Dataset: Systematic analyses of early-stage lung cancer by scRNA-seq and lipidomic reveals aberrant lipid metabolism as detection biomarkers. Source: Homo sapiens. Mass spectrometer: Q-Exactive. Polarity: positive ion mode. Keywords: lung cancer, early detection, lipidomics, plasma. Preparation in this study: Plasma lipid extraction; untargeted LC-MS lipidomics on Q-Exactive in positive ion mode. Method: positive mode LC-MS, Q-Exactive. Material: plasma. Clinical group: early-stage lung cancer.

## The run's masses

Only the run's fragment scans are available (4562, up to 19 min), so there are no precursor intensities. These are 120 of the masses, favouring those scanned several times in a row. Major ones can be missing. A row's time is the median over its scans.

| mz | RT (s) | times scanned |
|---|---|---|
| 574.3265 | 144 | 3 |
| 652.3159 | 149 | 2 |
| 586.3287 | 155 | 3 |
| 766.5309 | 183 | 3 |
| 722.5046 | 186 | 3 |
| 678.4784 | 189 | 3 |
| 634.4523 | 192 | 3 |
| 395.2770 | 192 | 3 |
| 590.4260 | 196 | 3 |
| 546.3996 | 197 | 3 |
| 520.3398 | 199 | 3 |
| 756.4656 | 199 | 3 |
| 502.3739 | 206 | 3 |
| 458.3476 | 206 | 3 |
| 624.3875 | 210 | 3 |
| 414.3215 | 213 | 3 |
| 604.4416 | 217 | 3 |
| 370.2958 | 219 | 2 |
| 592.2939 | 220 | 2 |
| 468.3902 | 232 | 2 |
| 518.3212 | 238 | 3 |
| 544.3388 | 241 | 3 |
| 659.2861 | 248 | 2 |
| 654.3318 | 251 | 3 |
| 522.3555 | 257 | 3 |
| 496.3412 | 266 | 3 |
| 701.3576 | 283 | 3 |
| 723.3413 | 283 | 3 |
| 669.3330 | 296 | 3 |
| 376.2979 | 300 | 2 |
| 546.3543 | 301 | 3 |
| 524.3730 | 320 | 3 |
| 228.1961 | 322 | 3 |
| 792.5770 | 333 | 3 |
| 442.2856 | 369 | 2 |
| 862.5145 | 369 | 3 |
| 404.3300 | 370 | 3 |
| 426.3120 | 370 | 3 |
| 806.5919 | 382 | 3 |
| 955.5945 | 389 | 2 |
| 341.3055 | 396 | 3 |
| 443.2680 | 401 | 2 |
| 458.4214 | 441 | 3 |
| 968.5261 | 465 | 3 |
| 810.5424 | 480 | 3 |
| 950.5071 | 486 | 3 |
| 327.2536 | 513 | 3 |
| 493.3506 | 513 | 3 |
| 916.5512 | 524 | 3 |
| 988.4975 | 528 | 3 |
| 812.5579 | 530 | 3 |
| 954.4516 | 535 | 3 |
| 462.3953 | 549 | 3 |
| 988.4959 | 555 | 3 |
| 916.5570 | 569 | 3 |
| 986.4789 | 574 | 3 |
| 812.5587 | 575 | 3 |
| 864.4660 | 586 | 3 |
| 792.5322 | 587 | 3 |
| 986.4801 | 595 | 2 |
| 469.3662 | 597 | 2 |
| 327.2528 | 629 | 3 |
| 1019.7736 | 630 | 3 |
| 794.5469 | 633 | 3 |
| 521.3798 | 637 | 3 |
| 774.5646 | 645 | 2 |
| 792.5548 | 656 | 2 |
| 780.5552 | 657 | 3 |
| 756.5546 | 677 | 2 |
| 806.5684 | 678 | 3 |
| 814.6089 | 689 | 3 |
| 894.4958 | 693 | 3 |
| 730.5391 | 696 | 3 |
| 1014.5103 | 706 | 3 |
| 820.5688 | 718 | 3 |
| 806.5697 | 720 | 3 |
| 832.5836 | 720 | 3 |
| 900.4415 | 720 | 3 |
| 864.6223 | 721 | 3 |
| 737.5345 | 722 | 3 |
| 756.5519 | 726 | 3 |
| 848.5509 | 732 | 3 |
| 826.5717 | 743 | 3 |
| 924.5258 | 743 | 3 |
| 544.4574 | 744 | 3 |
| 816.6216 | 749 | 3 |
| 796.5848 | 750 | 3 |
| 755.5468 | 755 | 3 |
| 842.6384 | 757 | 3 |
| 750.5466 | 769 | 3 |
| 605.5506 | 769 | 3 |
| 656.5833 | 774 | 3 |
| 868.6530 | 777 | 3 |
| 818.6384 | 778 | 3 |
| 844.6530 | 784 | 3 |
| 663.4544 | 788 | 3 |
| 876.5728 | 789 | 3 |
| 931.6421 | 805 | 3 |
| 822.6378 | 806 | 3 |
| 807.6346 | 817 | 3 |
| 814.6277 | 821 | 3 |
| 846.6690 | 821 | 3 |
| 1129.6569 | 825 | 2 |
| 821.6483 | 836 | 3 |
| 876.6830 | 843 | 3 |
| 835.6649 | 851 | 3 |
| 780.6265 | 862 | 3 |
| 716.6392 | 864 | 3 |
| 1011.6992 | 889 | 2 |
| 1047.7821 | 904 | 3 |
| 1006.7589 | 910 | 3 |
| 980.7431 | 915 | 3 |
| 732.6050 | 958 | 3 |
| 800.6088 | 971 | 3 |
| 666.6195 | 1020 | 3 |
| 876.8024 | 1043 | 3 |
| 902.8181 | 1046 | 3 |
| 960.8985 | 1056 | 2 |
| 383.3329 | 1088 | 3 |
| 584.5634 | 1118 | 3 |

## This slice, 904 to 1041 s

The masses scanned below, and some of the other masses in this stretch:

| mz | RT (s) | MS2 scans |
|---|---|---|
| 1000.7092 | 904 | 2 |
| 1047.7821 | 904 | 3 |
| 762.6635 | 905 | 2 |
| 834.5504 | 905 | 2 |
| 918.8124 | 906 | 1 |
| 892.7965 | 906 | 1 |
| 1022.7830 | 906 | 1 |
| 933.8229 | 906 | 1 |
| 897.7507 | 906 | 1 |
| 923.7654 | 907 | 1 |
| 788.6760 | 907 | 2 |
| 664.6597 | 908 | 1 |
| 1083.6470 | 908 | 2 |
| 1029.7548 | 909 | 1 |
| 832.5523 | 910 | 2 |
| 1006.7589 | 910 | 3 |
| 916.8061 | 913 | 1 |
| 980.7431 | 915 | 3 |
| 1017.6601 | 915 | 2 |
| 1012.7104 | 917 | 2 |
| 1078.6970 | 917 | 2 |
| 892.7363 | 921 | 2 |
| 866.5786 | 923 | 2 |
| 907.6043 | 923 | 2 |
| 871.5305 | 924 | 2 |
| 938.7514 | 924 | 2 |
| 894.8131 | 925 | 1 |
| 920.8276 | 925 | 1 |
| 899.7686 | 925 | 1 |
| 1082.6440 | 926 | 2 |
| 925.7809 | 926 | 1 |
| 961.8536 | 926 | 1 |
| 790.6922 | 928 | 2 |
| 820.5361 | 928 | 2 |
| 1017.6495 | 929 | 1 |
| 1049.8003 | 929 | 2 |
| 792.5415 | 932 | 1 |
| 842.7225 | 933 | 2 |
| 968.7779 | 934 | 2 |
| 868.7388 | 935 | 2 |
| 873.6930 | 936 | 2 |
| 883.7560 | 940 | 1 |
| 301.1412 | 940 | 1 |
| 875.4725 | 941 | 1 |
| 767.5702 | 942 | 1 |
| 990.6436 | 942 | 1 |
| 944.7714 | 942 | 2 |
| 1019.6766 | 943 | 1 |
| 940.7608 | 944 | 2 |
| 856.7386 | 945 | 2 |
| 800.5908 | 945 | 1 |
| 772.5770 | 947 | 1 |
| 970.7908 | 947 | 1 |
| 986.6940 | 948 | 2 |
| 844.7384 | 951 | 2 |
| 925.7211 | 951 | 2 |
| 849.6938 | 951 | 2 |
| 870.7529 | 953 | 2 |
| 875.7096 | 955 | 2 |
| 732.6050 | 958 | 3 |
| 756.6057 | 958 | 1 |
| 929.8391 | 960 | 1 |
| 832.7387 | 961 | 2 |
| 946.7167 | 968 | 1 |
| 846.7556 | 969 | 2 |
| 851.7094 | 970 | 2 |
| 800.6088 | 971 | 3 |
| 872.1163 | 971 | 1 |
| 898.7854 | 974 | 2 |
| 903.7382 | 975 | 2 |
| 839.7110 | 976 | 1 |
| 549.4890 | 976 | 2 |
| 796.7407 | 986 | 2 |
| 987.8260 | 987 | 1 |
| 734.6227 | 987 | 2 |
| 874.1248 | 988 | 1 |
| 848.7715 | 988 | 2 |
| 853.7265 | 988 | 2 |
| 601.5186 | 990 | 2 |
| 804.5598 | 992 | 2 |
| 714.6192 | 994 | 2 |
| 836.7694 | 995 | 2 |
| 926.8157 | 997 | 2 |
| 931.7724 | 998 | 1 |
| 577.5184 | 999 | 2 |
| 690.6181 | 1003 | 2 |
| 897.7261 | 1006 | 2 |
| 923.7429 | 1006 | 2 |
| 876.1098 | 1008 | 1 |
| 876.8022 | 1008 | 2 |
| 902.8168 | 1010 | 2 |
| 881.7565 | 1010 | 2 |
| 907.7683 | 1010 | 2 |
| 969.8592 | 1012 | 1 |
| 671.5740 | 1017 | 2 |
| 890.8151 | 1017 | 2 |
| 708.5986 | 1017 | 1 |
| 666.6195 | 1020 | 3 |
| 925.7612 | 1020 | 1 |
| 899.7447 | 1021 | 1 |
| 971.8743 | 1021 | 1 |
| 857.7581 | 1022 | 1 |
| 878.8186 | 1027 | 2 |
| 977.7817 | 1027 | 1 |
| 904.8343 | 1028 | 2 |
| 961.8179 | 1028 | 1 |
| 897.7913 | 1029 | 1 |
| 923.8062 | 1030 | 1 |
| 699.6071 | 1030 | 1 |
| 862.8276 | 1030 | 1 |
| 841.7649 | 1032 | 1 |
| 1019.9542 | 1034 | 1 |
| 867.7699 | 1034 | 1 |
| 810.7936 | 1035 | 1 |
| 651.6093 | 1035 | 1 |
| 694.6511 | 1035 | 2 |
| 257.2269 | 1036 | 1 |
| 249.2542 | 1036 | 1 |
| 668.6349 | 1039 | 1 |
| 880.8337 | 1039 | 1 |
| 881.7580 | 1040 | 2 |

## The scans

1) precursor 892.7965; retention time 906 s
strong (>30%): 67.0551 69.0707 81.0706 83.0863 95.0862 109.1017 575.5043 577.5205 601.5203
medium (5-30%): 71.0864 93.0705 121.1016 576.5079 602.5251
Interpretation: Peaks explained: 577.5205 C37H69O4+, 575.5043 C37H67O4+, 95.0862 C7H11+, 81.0706 C6H9+. Ion formula probably C55H106NO7+.

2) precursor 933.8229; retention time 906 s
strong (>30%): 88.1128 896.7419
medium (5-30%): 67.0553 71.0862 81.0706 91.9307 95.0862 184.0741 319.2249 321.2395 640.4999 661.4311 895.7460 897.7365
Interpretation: Ion formula probably C57H109N2O7+. Another ion of the same compound would help confirm this. (p = 0.89)

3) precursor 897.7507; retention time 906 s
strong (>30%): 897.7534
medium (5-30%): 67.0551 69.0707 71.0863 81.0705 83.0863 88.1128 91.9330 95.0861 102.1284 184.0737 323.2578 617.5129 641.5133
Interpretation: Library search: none. Formula: undetermined. By mass alone: 102.1284 C6H16N+, 95.0861 C7H11+, 88.1128 C5H14N+, 81.0705 C6H9+, 67.0551 C5H7+.

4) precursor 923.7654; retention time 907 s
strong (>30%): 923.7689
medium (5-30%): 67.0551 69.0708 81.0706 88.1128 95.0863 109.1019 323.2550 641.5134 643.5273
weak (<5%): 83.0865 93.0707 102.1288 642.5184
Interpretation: Ion formula probably C54H104N2O7P+. Another ion of the same compound would help confirm this. (p = 0.74)

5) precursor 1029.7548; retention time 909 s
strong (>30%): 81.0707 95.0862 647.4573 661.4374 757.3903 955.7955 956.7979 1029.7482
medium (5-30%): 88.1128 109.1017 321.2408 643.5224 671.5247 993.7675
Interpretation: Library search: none. Formula: undetermined. By mass alone: 109.1017 C8H13+, 95.0862 C7H11+, 88.1128 C5H14N+, 81.0707 C6H9+.

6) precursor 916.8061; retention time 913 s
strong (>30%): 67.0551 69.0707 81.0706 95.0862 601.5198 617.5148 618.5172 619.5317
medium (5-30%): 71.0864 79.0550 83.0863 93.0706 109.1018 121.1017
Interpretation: Fragment formulas: 617.5148 C39H69O5+, 601.5198 C39H69O4+, 81.0706 C6H9+. Ion C57H106NO7+, likely [M+NH4]+ of C57H102O7; structure open. (p = 0.88)

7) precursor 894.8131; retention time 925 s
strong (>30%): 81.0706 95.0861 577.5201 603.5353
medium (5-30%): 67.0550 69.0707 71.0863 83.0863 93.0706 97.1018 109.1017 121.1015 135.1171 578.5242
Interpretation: Fragments: 577.5201 C37H69O4+, 95.0861 C7H11+, 83.0863 C6H11+, 81.0706 C6H9+, 69.0707 C5H9+, 67.0550 C5H7+. Ion C55H108NO7+, likely [M+NH4]+ of C55H104O7; structure open. (p = 0.88) Likely class: Glycerolipids.

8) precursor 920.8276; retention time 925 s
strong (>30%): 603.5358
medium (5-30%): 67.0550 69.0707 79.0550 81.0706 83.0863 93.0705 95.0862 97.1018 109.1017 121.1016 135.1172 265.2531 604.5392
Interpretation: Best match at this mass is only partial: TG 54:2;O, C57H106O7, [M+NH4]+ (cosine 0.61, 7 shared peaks). Formula: undetermined. By mass alone: 95.0862 C7H11+, 83.0863 C6H11+, 81.0706 C6H9+, 69.0707 C5H9+, 67.0550 C5H7+.

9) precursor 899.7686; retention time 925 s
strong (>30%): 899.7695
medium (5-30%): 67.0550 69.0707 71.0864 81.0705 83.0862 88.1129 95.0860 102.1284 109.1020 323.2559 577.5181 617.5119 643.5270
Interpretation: Appears at about the same time as scan 7, and the two masses fit one molecule, C55H104O7, as [M+NH4]+ there and [M+Na]+ here. From this scan alone: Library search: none. Formula: undetermined. By mass alone: 109.1020 C8H13+, 102.1284 C6H16N+, 95.0860 C7H11+, 81.0705 C6H9+, 69.0707 C5H9+.

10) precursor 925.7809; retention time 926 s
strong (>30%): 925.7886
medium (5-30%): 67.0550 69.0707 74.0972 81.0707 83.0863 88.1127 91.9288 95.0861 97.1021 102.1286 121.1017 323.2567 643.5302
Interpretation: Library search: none. Formula: undetermined. By mass alone: 102.1286 C6H16N+, 95.0861 C7H11+, 88.1127 C5H14N+, 81.0707 C6H9+, 69.0707 C5H9+.

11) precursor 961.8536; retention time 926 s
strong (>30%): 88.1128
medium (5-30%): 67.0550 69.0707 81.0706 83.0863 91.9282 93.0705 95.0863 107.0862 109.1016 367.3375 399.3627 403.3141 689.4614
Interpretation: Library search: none. Formula: undetermined. By mass alone: 109.1016 C8H13+, 95.0863 C7H11+, 88.1128 C5H14N+, 81.0706 C6H9+, 67.0550 C5H7+.

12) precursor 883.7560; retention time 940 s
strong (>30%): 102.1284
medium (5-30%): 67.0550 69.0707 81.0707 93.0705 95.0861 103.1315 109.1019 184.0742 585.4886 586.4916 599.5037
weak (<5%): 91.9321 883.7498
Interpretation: Ion formula probably C56H100NO6+. The selected precursor is its M+1 isotope peak. (p = 0.61)

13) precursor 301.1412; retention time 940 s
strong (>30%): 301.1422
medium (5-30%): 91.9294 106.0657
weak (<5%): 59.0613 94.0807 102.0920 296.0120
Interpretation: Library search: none. Formula: undetermined. By mass alone: 106.0657 C7H8N+, 59.0613 C2H7N2+.

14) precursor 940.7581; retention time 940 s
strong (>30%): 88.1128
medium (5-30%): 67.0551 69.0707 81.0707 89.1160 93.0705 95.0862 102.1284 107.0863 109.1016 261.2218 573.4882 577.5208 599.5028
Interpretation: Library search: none. Formula: undetermined. By mass alone: 95.0862 C7H11+, 93.0705 C7H9+, 88.1128 C5H14N+, 81.0707 C6H9+, 67.0551 C5H7+.

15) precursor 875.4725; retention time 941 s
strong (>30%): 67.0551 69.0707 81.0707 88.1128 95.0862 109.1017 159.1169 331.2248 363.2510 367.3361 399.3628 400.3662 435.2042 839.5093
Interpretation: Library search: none. Formula: undetermined. By mass alone: 109.1017 C8H13+, 95.0862 C7H11+, 88.1128 C5H14N+, 81.0707 C6H9+, 69.0707 C5H9+.

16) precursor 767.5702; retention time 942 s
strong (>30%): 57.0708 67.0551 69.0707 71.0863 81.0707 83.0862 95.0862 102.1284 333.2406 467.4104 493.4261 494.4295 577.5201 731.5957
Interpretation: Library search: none. Formula: undetermined. Neutral losses: HCl to 731.5957. By mass alone: 102.1284 C6H16N+, 95.0862 C7H11+, 83.0862 C6H11+, 81.0707 C6H9+, 71.0863 C5H11+.

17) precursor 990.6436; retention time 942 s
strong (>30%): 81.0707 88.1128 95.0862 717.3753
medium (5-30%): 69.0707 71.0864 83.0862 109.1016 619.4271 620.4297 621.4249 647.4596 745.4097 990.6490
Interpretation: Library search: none. Formula: undetermined. By mass alone: 109.1016 C8H13+, 95.0862 C7H11+, 88.1128 C5H14N+, 83.0862 C6H11+, 81.0707 C6H9+.

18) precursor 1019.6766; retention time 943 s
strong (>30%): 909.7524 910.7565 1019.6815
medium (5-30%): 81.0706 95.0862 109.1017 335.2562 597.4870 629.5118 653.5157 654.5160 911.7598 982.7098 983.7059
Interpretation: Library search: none. Formula: undetermined. Neutral losses: HCl to 983.7059. By mass alone: 109.1017 C8H13+, 95.0862 C7H11+, 81.0706 C6H9+.

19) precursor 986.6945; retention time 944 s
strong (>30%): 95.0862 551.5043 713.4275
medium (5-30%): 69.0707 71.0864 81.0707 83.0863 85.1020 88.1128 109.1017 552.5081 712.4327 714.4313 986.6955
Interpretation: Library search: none. Formula: undetermined. By mass alone: 109.1017 C8H13+, 95.0862 C7H11+, 88.1128 C5H14N+, 81.0707 C6H9+, 71.0864 C5H11+.

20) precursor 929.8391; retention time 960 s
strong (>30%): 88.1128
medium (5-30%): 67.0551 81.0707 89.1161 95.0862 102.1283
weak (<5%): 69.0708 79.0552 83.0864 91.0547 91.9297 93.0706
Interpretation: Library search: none. Formula: undetermined. By mass alone: 102.1283 C6H16N+, 95.0862 C7H11+, 88.1128 C5H14N+, 81.0707 C6H9+, 67.0551 C5H7+.

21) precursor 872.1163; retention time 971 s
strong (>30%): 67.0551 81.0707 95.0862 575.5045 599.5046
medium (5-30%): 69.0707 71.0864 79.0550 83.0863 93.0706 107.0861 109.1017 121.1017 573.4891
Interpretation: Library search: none. Formula: undetermined. By mass alone: 109.1017 C8H13+, 95.0862 C7H11+, 83.0863 C6H11+, 81.0707 C6H9+, 67.0551 C5H7+.

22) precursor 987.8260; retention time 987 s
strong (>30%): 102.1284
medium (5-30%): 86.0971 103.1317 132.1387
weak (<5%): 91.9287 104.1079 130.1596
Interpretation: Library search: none. Formula: undetermined. By mass alone: 132.1387 C7H18NO+, 102.1284 C6H16N+, 86.0971 C5H12N+.

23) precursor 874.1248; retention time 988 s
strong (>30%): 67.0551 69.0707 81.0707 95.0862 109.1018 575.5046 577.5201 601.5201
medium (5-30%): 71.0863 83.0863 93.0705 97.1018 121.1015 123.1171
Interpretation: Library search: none. Formula: undetermined. By mass alone: 109.1018 C8H13+, 95.0862 C7H11+, 81.0707 C6H9+, 69.0707 C5H9+, 67.0551 C5H7+.

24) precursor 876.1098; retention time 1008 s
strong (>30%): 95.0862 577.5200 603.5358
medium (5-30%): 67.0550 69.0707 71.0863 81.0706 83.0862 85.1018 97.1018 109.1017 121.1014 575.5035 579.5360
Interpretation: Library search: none. Formula: undetermined. By mass alone: 95.0862 C7H11+, 83.0862 C6H11+, 81.0706 C6H9+, 69.0707 C5H9+, 67.0550 C5H7+.

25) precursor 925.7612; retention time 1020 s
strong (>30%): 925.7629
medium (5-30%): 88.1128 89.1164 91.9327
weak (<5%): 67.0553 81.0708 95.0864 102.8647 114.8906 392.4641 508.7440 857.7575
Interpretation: Ion formula probably C57H106KO6+. Another ion of the same compound would help confirm this.

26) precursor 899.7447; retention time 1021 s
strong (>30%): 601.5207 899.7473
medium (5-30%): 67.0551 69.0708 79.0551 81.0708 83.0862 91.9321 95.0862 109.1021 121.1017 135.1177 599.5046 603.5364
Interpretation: Ion formula probably C55H104KO6+.

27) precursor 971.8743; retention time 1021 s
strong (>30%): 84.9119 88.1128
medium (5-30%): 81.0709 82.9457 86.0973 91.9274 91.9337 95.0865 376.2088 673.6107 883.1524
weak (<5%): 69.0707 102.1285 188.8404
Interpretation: Ion formula probably C61H115N2O6+. Another ion of the same compound would help confirm this. Some main peaks are unassigned, so the spectrum may be mixed.

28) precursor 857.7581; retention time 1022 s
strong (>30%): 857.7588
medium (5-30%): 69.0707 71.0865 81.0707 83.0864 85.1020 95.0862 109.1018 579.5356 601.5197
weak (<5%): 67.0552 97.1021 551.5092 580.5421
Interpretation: Ion formula probably C53H102NaO6+.

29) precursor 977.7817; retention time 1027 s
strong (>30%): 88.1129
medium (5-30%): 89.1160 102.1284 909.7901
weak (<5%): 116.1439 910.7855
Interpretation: Ion formula probably C60H106NaO8+. Another ion of the same compound would help confirm this. Some main peaks are unassigned, so the spectrum may be mixed.

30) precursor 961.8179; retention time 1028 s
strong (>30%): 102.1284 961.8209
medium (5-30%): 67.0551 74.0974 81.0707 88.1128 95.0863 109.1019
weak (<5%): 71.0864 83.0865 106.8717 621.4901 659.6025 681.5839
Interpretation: Assigned ions: 621.4901 C39H66NaO4+, 109.1019 C8H13+, 95.0863 C7H11+, 83.0865 C6H11+, 81.0707 C6H9+, 67.0551 C5H7+. Composition C61H110NaO6+; not identified further. Some main peaks are unassigned, so the spectrum may be mixed.

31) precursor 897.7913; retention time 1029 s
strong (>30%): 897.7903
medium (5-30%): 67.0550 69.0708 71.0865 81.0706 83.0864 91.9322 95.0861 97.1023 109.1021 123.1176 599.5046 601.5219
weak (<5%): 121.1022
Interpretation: Fragments: 95.0861 C7H11+, 81.0706 C6H9+, 67.0550 C5H7+. Ion formula probably C56H106NaO6+. (p = 0.57)

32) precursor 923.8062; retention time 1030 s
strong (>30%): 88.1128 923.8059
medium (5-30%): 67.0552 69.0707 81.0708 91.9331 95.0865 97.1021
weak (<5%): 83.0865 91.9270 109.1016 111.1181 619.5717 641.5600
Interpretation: Ion formula probably C58H108NaO6+. A better scan would help confirm this.

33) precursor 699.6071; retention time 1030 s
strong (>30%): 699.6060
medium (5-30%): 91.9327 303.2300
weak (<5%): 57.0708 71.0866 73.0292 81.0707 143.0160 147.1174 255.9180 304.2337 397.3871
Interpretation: Ion formula probably C47H80NaO2+. (p = 0.89) Likely class: Steroids and steroid derivatives. A better scan would help confirm this.

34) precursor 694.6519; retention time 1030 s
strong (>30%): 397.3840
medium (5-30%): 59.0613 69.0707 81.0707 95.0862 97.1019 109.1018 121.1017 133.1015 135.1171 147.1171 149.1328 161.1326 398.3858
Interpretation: Assigned product ions: 397.3840 C29H49+, 161.1326 C12H17+, 147.1171 C11H15+, 95.0862 C7H11+. Tentatively SE 29:1/18:2, CCCCCC=CCC=CCCCCCCCC(=O)OC1CCC2(C)C(=CCC3C2CCC2(C)C(C(C)CCC(CC)C(C)C)CCC32)C1 or a related isomer (C47H80O2, [M+NH4]+). (p = 0.52)

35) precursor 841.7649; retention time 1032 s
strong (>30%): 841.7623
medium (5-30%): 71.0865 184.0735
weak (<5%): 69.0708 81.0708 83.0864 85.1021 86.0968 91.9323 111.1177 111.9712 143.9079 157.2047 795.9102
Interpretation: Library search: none. Formula: undetermined. By mass alone: 85.1021 C6H13+, 83.0864 C6H11+, 81.0708 C6H9+, 71.0865 C5H11+, 69.0708 C5H9+.

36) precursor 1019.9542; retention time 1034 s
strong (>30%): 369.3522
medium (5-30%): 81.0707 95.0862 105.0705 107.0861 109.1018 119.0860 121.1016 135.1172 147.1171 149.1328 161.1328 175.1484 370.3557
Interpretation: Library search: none. Formula: undetermined. By mass alone: 121.1016 C9H13+, 109.1018 C8H13+, 105.0705 C8H9+, 95.0862 C7H11+, 81.0707 C6H9+.

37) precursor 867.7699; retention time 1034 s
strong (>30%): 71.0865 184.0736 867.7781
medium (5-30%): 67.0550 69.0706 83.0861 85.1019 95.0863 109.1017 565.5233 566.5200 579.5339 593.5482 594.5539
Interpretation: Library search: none. Formula: undetermined. By mass alone: 95.0863 C7H11+, 85.1019 C6H13+, 83.0861 C6H11+, 71.0865 C5H11+, 69.0706 C5H9+.

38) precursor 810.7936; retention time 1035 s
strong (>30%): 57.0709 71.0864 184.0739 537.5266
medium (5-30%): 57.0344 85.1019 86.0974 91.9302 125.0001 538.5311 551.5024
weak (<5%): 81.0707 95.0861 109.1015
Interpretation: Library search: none. Formula: undetermined. By mass alone: 86.0974 C5H12N+, 85.1019 C6H13+, 71.0864 C5H11+, 57.0709 C4H9+, 57.0344 C3H5O+.

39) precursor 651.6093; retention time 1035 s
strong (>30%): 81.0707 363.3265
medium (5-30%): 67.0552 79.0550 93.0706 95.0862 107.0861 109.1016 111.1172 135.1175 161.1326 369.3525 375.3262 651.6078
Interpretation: Fragments: 369.3525 C27H45+, 363.3265 C24H43O2+, 81.0707 C6H9+. Tentatively the lipid CE 18:1 (C45H78O2, [M+H]+). (p = 0.59)

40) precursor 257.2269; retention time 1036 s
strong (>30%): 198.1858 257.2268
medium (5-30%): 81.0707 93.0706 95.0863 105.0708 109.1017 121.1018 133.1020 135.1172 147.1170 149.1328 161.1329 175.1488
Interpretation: Assigned ions: 175.1488 C13H19+, 161.1329 C12H17+, 147.1170 C11H15+, 135.1172 C10H15+, 95.0863 C7H11+, 81.0707 C6H9+. Composition C19H29+; not identified further. (p = 0.97).
Candidates, with the chance of each:
CC12C=CCC1C1CC=C3CCCCC3(C)C1CC2 as [M+H]+ (21%)
Androstenol, CC12C=CCC1C1CCC3CC(O)CCC3(C)C1CC2 as [M+H-H2O]+ (7%)
Androstane-3,17-diol, CC12CCC3C(CCC4CC(O)CCC43C)C1CCC2O as [M+H-2H2O]+ (6%)
CC12CCCC=C1CCC1C2CCC2(C)C(O)CCC12 as [M+H-H2O]+ (4%)
not listed (62%)

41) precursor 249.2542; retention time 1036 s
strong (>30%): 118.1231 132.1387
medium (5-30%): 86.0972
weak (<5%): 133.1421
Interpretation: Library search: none. Formula: undetermined. By mass alone: 132.1387 C7H18NO+, 118.1231 C6H16NO+.

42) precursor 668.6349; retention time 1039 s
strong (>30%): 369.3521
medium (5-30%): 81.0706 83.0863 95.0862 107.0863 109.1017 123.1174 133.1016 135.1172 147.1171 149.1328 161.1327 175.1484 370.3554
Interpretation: Appears at about the same time as scan 39, and the two masses fit one molecule, C45H78O2, as [M+H]+ there and [M+NH4]+ here. Assigned product ions: 369.3521 C27H45+, 161.1327 C12H17+, 147.1171 C11H15+, 109.1017 C8H13+. [M+NH4]+ of CE 18:1, C45H78O2 (rule-based lipid annotation).

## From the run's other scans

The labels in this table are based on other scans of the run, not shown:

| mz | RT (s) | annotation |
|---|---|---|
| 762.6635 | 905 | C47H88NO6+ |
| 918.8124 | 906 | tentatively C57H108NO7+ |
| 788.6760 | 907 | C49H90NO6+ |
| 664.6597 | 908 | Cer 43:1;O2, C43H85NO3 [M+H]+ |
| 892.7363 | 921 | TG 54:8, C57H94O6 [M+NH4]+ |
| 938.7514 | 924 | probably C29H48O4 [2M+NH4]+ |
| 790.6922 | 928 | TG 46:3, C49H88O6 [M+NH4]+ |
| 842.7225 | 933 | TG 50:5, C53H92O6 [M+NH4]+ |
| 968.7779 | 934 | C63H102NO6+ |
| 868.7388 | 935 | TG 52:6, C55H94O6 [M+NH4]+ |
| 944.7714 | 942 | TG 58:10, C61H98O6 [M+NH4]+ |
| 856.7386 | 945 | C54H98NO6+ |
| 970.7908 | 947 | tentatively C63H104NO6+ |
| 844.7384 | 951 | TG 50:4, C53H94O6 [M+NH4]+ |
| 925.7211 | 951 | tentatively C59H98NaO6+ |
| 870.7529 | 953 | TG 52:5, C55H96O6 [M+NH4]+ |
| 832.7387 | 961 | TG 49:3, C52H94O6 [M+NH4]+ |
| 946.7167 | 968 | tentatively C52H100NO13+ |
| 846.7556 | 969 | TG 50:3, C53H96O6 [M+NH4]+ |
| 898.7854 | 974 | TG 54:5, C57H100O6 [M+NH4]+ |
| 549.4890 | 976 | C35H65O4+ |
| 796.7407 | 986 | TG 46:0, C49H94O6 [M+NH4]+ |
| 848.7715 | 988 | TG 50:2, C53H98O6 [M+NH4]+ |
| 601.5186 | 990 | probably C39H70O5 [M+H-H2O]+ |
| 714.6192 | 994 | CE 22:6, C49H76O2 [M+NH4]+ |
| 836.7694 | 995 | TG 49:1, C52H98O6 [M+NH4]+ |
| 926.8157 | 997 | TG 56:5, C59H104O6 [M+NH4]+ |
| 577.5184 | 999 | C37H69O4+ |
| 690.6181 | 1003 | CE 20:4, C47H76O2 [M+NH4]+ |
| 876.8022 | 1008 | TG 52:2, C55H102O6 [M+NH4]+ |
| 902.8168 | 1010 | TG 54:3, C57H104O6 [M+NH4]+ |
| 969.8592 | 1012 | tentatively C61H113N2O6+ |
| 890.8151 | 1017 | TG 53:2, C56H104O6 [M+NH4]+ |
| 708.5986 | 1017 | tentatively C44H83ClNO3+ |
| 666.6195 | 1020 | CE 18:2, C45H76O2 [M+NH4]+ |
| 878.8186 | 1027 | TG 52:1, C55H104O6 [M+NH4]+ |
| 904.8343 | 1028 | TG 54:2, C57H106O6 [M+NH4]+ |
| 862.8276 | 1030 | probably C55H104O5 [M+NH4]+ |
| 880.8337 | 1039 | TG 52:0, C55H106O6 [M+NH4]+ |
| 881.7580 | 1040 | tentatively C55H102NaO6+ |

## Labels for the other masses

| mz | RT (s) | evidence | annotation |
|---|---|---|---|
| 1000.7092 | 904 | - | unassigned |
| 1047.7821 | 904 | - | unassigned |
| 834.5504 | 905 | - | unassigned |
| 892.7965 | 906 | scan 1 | tentatively C55H106NO7+ |
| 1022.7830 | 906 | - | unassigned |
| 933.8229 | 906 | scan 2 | tentatively C57H109N2O7+ |
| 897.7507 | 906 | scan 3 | unassigned |
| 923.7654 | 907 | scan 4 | tentatively C54H104N2O7P+ |
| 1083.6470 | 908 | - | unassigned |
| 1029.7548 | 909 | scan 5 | unassigned |
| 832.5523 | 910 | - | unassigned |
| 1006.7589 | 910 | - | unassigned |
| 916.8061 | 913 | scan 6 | probably C57H102O7 [M+NH4]+ |
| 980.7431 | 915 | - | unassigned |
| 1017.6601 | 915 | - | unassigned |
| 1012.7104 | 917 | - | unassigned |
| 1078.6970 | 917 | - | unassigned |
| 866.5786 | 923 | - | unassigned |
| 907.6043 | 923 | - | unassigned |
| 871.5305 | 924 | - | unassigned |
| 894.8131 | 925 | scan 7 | probably C55H104O7 [M+NH4]+ |
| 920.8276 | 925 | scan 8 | unassigned |
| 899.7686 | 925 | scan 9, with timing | probably [M+Na]+ of the molecule that gives 894.8131 (C55H104O7) |
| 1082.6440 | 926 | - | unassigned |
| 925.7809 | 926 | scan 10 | unassigned |
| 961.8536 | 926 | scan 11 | unassigned |
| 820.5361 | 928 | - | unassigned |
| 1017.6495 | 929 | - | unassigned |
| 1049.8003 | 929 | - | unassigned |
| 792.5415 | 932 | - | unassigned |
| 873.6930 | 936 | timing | probably [M+Na]+ of the molecule that gives 868.7388 (TG 52:6) |
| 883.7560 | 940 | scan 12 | perhaps an isotope peak of C56H100NO6+ |
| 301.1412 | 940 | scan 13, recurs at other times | unassigned (perhaps background, or a peak's tail) |
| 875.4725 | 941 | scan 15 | unassigned |
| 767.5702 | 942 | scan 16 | unassigned |
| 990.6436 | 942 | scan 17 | unassigned |
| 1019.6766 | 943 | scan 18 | unassigned |
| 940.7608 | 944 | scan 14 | unassigned |
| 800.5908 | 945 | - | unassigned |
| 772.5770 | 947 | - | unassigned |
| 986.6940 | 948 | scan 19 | unassigned |
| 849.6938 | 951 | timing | probably [M+Na]+ of the molecule that gives 844.7384 (TG 50:4) |
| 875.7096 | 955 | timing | probably [M+Na]+ of the molecule that gives 870.7529 (TG 52:5) |
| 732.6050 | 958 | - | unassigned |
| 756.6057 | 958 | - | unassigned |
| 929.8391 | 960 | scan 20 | unassigned |
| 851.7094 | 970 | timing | probably [M+Na]+ of the molecule that gives 846.7556 (TG 50:3) |
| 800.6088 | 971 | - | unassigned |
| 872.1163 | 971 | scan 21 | unassigned |
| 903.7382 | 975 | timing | probably [M+Na]+ of the molecule that gives 898.7854 (TG 54:5) |
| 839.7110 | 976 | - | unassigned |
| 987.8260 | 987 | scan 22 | unassigned |
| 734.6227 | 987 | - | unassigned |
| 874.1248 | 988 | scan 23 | unassigned |
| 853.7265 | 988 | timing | probably [M+Na]+ of the molecule that gives 848.7715 (TG 50:2) |
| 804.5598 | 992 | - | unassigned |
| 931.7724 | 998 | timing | probably [M+Na]+ of the molecule that gives 926.8157 (TG 56:5) |
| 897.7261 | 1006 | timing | probably [M+K]+ of the molecule that gives 876.8022 (TG 52:2) |
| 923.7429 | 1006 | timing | probably [M+K]+ of the molecule that gives 902.8168 (TG 54:3) |
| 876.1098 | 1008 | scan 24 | unassigned |
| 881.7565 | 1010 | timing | probably [M+Na]+ of the molecule that gives 876.8022 (TG 52:2) |
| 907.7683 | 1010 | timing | probably [M+Na]+ of the molecule that gives 902.8168 (TG 54:3) |
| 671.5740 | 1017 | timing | probably [M+Na]+ of the molecule that gives 666.6195 (CE 18:2) |
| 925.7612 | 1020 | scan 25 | tentatively C57H106KO6+ |
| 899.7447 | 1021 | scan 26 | tentatively C55H104KO6+ |
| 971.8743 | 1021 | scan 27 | tentatively C61H115N2O6+ (the spectrum may be mixed) |
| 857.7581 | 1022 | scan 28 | tentatively C53H102NaO6+ |
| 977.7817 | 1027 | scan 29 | tentatively C60H106NaO8+ (the spectrum may be mixed) |
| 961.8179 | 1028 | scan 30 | probably C61H110NaO6+ (the spectrum may be mixed) |
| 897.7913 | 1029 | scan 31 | tentatively C56H106NaO6+ |
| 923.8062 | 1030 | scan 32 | tentatively C58H108NaO6+ |
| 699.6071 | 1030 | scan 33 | tentatively C47H80NaO2+ |
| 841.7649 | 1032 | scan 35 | unassigned |
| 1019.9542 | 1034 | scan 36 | unassigned |
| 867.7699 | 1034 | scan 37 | unassigned |
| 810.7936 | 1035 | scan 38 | unassigned |
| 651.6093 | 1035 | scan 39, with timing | probably [M+H]+ of the molecule that gives 668.6349 (CE 18:1) |
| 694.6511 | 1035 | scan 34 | tentatively SE 29:1/18:2 or an isomer, C47H80O2 [M+NH4]+ |
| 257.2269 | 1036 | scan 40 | C19H29+ |
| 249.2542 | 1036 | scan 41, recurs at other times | unassigned (perhaps background, or a peak's tail) |
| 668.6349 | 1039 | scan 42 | CE 18:1, C45H78O2 [M+NH4]+ |

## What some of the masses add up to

- At 925 s, 2 masses probably come from one molecule, C55H104O7: 894.8131 [M+NH4]+ and 899.7686 [M+Na]+.
- At 935 s, 2 masses probably come from one molecule, TG 52:6 (C55H94O6): 868.7388 [M+NH4]+ and 873.6930 [M+Na]+.
- At 951 s, 2 masses probably come from one molecule, TG 50:4 (C53H94O6): 844.7384 [M+NH4]+ and 849.6938 [M+Na]+.
- At 953 s, 2 masses probably come from one molecule, TG 52:5 (C55H96O6): 870.7529 [M+NH4]+ and 875.7096 [M+Na]+.
- At 969 s, 2 masses probably come from one molecule, TG 50:3 (C53H96O6): 846.7556 [M+NH4]+ and 851.7094 [M+Na]+.
- At 974 s, 2 masses probably come from one molecule, TG 54:5 (C57H100O6): 898.7854 [M+NH4]+ and 903.7382 [M+Na]+.
- At 988 s, 2 masses probably come from one molecule, TG 50:2 (C53H98O6): 848.7715 [M+NH4]+ and 853.7265 [M+Na]+.
- At 997 s, 2 masses probably come from one molecule, TG 56:5 (C59H104O6): 926.8157 [M+NH4]+ and 931.7724 [M+Na]+.
- At 1008 s, 3 masses probably come from one molecule, TG 52:2 (C55H102O6): 876.8022 [M+NH4]+, 881.7565 [M+Na]+ and 897.7261 [M+K]+.
- At 1010 s, 3 masses probably come from one molecule, TG 54:3 (C57H104O6): 902.8168 [M+NH4]+, 907.7683 [M+Na]+ and 923.7429 [M+K]+.
- At 1020 s, 2 masses probably come from one molecule, CE 18:2 (C45H76O2): 666.6195 [M+NH4]+ and 671.5740 [M+Na]+.
- At 1039 s, 2 masses probably come from one molecule, CE 18:1 (C45H78O2): 668.6349 [M+NH4]+ and 651.6093 [M+H]+.